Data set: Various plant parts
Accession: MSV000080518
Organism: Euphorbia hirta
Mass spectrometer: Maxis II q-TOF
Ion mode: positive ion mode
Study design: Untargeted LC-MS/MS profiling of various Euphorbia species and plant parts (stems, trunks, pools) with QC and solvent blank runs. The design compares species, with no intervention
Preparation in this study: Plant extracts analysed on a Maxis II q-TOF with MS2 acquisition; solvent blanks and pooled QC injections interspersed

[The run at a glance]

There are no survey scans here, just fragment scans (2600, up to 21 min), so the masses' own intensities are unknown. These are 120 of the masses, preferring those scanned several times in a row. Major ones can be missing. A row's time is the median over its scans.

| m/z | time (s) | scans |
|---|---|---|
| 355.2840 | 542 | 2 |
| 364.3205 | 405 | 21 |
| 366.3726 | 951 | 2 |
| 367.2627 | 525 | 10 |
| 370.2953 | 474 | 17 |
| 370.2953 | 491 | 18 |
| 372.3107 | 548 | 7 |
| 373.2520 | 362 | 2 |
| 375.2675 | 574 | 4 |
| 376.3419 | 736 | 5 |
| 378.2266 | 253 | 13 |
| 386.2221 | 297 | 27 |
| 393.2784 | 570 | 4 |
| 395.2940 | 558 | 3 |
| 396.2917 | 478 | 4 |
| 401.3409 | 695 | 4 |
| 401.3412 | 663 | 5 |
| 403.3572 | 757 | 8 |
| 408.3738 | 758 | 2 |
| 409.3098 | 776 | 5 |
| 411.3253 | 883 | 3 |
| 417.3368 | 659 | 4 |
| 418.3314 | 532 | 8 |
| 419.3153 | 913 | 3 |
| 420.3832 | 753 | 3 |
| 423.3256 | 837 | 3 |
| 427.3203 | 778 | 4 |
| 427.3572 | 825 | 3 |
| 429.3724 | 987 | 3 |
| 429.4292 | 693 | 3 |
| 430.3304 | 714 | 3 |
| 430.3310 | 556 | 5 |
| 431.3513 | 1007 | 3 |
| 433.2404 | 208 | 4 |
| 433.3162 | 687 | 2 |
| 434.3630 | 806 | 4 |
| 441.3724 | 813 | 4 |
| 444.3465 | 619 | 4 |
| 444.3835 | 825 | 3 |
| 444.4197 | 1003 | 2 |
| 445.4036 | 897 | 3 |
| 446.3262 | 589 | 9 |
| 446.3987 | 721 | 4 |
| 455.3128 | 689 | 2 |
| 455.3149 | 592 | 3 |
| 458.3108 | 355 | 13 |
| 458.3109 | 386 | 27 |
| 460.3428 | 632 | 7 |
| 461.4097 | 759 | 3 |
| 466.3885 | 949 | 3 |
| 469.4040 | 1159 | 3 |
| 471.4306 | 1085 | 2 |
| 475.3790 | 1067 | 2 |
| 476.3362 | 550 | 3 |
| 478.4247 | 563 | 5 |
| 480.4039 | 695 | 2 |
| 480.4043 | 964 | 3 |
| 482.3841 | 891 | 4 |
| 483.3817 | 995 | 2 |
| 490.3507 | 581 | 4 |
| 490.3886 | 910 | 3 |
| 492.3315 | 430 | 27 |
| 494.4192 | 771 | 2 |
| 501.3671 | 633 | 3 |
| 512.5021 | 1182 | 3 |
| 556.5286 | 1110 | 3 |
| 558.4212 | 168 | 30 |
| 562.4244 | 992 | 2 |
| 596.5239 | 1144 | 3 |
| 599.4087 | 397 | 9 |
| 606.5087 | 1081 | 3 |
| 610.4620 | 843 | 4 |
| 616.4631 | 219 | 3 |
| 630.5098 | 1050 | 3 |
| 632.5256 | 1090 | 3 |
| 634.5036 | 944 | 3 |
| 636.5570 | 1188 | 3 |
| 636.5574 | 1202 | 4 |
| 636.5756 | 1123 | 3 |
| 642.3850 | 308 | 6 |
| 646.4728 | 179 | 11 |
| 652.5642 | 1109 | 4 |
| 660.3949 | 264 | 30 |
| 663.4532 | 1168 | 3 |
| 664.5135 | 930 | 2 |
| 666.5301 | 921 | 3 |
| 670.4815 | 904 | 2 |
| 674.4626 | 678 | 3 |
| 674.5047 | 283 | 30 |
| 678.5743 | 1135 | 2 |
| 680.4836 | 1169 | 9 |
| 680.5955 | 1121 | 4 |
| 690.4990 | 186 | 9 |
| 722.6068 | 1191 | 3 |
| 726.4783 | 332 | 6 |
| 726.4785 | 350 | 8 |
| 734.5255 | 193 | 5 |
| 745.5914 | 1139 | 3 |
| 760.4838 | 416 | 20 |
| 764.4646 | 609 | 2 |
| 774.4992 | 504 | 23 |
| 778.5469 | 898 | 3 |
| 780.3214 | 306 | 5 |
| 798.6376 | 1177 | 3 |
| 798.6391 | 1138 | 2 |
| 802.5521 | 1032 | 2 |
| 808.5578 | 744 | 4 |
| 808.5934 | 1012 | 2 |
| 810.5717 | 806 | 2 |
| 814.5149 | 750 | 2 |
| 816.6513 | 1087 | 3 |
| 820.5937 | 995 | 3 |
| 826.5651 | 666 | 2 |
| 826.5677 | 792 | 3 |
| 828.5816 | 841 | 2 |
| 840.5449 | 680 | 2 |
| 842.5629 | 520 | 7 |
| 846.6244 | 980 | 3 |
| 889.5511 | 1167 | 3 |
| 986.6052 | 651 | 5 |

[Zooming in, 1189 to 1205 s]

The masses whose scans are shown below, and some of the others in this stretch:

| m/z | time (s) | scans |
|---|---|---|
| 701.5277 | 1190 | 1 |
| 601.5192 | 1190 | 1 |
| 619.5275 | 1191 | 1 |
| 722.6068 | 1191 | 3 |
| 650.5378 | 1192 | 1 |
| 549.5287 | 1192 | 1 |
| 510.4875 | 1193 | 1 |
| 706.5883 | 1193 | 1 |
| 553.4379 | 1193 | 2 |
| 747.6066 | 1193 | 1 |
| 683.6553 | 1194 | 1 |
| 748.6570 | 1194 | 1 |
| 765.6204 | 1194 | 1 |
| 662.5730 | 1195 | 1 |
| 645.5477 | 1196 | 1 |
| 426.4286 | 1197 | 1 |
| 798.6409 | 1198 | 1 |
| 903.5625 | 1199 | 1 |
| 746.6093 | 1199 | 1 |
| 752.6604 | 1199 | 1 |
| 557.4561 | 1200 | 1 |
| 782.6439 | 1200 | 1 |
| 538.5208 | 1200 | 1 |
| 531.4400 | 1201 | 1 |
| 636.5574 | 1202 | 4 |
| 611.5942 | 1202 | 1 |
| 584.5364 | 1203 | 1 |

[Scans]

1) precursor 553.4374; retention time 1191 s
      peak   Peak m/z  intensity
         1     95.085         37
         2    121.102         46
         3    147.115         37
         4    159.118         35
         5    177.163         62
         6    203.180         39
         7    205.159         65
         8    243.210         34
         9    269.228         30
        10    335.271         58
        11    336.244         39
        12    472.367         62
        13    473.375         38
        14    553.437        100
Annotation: Likely formula C40H56O ([M+H]+, ion C40H57O+). (p = 0.86).
Peak formulas, by exact mass: 553.437 = precursor | 473.375 = C34H49O+ loss of C6H8 | 336.244 = C24H32O+• | 335.271 = C25H35+ | 243.210 = C18H27+ | 205.159 = C14H21O+ | 177.163 = C13H21+ | 95.085 = C7H11+
Chance of each structure for C40H56O [M+H]+: beta-Cryptoxanthin, CC(C=CC=C(C)C=CC1=C(C)CCCC1(C)C)=CC=CC=C(C)C=CC=C(C)C=CC1=C(C)CC(O)CC1(C)C, p=0.08 | Mutatochrome, CC(C=CC=C(C)C=CC1=C(C)CCCC1(C)C)=CC=CC=C(C)C=CC=C(C)C1C=C2C(C)(C)CCCC2(C)O1, p=0.05 | beta-carotene 5,6-epoxide, CC(C=CC=C(C)C=CC1=C(C)CCCC1(C)C)=CC=CC=C(C)C=CC=C(C)C=CC12OC1(C)CCCC2(C)C, p=0.04 | not listed, p=0.83

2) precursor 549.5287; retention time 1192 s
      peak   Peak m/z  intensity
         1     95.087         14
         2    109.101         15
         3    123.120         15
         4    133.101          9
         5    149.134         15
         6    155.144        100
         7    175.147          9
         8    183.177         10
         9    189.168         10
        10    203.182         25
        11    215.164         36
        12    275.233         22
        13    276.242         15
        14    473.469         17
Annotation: Fragments with one fitting formula: 109.101 C8H13+. No confident formula. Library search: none.

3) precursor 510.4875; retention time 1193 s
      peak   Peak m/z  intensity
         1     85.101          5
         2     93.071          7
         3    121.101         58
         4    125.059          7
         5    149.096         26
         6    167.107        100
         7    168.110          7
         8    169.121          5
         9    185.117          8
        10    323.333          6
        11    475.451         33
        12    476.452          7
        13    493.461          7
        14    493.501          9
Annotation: Likely formula C32H60O3 ([M+NH4]+, ion C32H64NO3+). (p = 0.97).
Peak formulas, by exact mass: 493.461 = C32H61O3+ loss of NH3 | 475.451 = C32H59O2+ loss of H2O + NH3 | 185.117 = C10H17O3+ | 167.107 = C10H15O2+ | 149.096 = C10H13O+ | 125.059 = C7H9O2+ | 85.101 = C6H13+

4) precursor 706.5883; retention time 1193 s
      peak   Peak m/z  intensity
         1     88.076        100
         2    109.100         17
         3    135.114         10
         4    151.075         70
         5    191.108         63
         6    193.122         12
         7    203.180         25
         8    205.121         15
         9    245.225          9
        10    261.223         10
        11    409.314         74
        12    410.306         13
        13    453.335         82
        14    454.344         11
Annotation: Fragments with one fitting formula: 109.100 C8H13+. No confident formula. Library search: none.

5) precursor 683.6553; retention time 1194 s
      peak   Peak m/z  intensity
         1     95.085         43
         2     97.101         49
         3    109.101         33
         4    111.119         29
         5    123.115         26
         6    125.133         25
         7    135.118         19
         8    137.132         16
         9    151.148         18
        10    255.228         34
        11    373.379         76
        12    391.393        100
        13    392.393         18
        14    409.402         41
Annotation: Fragments with one fitting formula: 151.148 C11H19+, 137.132 C10H17+, 125.133 C9H17+, 109.101 C8H13+, 97.101 C7H13+, 95.085 C7H11+. No confident formula. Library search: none.

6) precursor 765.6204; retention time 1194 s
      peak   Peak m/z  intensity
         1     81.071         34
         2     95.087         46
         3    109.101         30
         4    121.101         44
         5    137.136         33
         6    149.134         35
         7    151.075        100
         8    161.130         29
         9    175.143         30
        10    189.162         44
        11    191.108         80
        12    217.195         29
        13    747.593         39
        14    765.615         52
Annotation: Fragments with one fitting formula: 109.101 C8H13+. No confident formula. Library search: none.

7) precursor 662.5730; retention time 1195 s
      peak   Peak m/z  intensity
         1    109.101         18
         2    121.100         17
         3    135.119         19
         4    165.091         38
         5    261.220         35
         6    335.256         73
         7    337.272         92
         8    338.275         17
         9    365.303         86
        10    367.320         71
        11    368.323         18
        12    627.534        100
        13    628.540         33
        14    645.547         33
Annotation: [M+NH4]+ of DG 38:4, C41H72O5 (rule-based lipid annotation).
Peak formulas, by exact mass: 627.534 = C41H71O4+ loss of H2O + NH3 | 367.320 = C23H43O3+ | 365.303 = C23H41O3+ | 337.272 = C21H37O3+ | 335.256 = C21H35O3+ | 261.220 = C18H29O+ | 165.091 = C10H13O2+ | 109.101 = C8H13+

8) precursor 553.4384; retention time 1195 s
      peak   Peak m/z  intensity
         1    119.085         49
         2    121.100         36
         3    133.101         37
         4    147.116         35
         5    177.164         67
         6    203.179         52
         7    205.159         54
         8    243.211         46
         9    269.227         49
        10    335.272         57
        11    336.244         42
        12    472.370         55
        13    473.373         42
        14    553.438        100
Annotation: Likely formula C40H56O ([M+H]+, ion C40H57O+). (p = 0.86).
Peak formulas, by exact mass: 553.438 = precursor | 472.370 = C34H48O+• | 336.244 = C24H32O+• | 335.272 = C25H35+ | 269.227 = C20H29+ | 205.159 = C14H21O+ | 203.179 = C15H23+ | 177.164 = C13H21+ | 147.116 = C11H15+ | 119.085 = C9H11+
Chance of each structure for C40H56O [M+H]+: beta-Cryptoxanthin, CC(C=CC=C(C)C=CC1=C(C)CCCC1(C)C)=CC=CC=C(C)C=CC=C(C)C=CC1=C(C)CC(O)CC1(C)C, p=0.08 | Mutatochrome, CC(C=CC=C(C)C=CC1=C(C)CCCC1(C)C)=CC=CC=C(C)C=CC=C(C)C1C=C2C(C)(C)CCCC2(C)O1, p=0.05 | beta-carotene 5,6-epoxide, CC(C=CC=C(C)C=CC1=C(C)CCCC1(C)C)=CC=CC=C(C)C=CC=C(C)C=CC12OC1(C)CCCC2(C)C, p=0.04 | not listed, p=0.83

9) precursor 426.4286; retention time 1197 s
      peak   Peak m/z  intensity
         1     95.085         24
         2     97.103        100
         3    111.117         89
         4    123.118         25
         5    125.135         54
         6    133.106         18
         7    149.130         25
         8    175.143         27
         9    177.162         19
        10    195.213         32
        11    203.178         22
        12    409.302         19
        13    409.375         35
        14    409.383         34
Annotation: Fragments with one fitting formula: 111.117 C8H15+. No confident formula. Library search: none.

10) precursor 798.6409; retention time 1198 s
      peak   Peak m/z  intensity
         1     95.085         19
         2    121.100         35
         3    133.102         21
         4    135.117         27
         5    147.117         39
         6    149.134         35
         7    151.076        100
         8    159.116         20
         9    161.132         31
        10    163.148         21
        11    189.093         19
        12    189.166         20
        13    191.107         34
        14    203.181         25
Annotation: Best ion formula, uncertain: C53H84NO4+. (p = 0.65).
Peak formulas, by exact mass: 163.148 = C12H19+ | 159.116 = C12H15+ | 151.076 = C9H11O2+ | 147.117 = C11H15+ | 95.085 = C7H11+

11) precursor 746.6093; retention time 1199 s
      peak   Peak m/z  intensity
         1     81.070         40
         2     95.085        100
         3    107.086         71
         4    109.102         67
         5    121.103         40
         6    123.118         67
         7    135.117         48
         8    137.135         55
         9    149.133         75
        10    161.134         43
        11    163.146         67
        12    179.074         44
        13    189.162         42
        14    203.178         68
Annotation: Fragments with one fitting formula: 107.086 C8H11+, 81.070 C6H9+. No confident formula. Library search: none.

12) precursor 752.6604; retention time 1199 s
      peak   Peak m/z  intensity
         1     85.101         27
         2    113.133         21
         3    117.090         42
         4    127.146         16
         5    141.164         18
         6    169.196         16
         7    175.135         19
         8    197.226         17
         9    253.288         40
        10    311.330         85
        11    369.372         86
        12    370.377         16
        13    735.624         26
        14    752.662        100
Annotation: Best ion formula, uncertain: C42H90NO9+. (p = 0.85).
Peak formulas, by exact mass: 752.662 = precursor | 369.372 = C24H49O2+ | 311.330 = C21H43O+ | 253.288 = C18H37+ | 197.226 = C14H29+ | 175.135 = C12H17N+• | 141.164 = C10H21+ | 117.090 = C6H13O2+ | 113.133 = C8H17+ | 85.101 = C6H13+

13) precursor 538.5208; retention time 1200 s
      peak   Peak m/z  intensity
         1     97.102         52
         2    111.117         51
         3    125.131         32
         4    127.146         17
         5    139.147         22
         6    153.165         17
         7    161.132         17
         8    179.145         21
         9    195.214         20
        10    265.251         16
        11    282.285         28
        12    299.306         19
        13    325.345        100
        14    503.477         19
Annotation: Best ion formula, uncertain: C34H68NO3+. This scan alone may not settle the call.

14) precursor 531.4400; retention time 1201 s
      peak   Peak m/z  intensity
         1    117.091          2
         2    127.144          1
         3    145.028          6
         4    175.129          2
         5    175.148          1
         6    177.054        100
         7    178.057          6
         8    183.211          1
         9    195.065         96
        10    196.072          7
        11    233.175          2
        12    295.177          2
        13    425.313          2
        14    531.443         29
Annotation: Composition C34H59O4+; not identified further. (p = 0.99).
Peak formulas, by exact mass: 531.443 = precursor | 195.065 = C10H11O4+ | 177.054 = C10H9O3+ | 145.028 = C9H5O2+

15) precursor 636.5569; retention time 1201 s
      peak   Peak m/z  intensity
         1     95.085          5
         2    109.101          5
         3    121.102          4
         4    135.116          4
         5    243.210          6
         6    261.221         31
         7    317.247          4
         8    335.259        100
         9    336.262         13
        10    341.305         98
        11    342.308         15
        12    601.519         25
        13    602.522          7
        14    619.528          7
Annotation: Level 3: DG 18:0_18:3 | C39H70O5 | [M+NH4]+.
Peak formulas, by exact mass: 619.528 = C39H71O5+ loss of NH3 | 601.519 = C39H69O4+ loss of H2O + NH3 | 341.305 = C21H41O3+ | 335.259 = C21H35O3+ | 261.221 = C18H29O+ | 243.210 = C18H27+ | 109.101 = C8H13+ | 95.085 = C7H11+

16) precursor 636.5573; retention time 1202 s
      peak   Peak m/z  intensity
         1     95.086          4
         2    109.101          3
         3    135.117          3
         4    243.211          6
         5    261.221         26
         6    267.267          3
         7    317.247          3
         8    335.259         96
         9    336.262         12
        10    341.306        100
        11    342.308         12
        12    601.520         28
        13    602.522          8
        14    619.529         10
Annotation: Composition C39H74NO5+; not identified further. (p = 0.99).
Peak formulas, by exact mass: 619.529 = C39H71O5+ loss of NH3 | 601.520 = C39H69O4+ loss of H2O + NH3 | 341.306 = C24H39N+• | 335.259 = C24H33N+• | 261.221 = C18H29O+ | 243.211 = C18H27+

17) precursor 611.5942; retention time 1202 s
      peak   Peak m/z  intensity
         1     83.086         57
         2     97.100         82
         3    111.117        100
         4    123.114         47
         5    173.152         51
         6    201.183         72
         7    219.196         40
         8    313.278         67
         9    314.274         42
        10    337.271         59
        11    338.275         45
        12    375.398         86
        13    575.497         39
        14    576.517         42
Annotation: No confident formula. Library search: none.

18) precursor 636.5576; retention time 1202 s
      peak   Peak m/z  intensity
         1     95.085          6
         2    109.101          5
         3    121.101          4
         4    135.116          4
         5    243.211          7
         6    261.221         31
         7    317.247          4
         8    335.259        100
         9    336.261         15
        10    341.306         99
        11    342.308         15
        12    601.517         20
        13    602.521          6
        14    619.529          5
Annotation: Composition C39H74NO5+; not identified further. (p = 1.00). Likely class: Glycerolipids.
Peak formulas, by exact mass: 619.529 = C39H71O5+ loss of NH3 | 601.517 = C39H69O4+ loss of H2O + NH3 | 341.306 = C21H41O3+ | 335.259 = C24H33N+• | 317.247 = C21H33O2+ | 261.221 = C18H29O+ | 243.211 = C18H27+ | 109.101 = C8H13+ | 95.085 = C7H11+

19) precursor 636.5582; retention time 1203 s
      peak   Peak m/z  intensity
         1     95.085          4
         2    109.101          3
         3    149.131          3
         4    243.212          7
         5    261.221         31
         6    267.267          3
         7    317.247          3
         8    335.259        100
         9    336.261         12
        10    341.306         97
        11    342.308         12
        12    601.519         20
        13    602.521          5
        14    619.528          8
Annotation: Composition C39H74NO5+; not identified further. (p = 1.00). Likely class: Glycerolipids.
Peak formulas, by exact mass: 619.528 = C39H71O5+ loss of NH3 | 601.519 = C39H69O4+ loss of H2O + NH3 | 341.306 = C24H39N+• | 335.259 = C21H35O3+ | 261.221 = C18H29O+

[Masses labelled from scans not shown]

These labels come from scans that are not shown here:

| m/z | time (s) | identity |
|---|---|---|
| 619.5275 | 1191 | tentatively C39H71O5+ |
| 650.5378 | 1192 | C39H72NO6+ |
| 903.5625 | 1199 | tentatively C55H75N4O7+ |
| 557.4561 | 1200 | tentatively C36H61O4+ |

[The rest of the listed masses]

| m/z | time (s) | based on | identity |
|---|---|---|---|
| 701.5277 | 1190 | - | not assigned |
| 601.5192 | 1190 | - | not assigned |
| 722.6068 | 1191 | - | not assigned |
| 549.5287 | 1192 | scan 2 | not assigned |
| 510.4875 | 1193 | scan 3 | probably C32H60O3 [M+NH4]+ |
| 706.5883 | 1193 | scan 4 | not assigned |
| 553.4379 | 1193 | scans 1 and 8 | probably C40H56O [M+H]+ |
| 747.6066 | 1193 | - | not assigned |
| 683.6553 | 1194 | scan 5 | not assigned |
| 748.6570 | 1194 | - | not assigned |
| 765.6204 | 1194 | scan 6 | not assigned |
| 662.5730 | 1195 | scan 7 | DG 38:4, C41H72O5 [M+NH4]+ |
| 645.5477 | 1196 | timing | probably [M+H]+ of the molecule that gives 662.5730 (DG 38:4) |
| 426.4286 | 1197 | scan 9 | not assigned |
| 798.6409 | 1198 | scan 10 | tentatively C53H84NO4+ |
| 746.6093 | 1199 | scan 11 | not assigned |
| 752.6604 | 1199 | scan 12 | tentatively C42H90NO9+ |
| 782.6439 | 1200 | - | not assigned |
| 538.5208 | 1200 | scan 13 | tentatively C34H68NO3+ |
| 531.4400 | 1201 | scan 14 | C34H59O4+ |
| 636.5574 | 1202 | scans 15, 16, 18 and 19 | DG 18:0_18:3, C39H70O5 [M+NH4]+ |
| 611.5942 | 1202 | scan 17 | not assigned |
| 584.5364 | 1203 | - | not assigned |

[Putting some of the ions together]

- At 1195 s, 2 masses probably come from one molecule, DG 38:4 (C41H72O5): 662.5730 [M+NH4]+ and 645.5477 [M+H]+.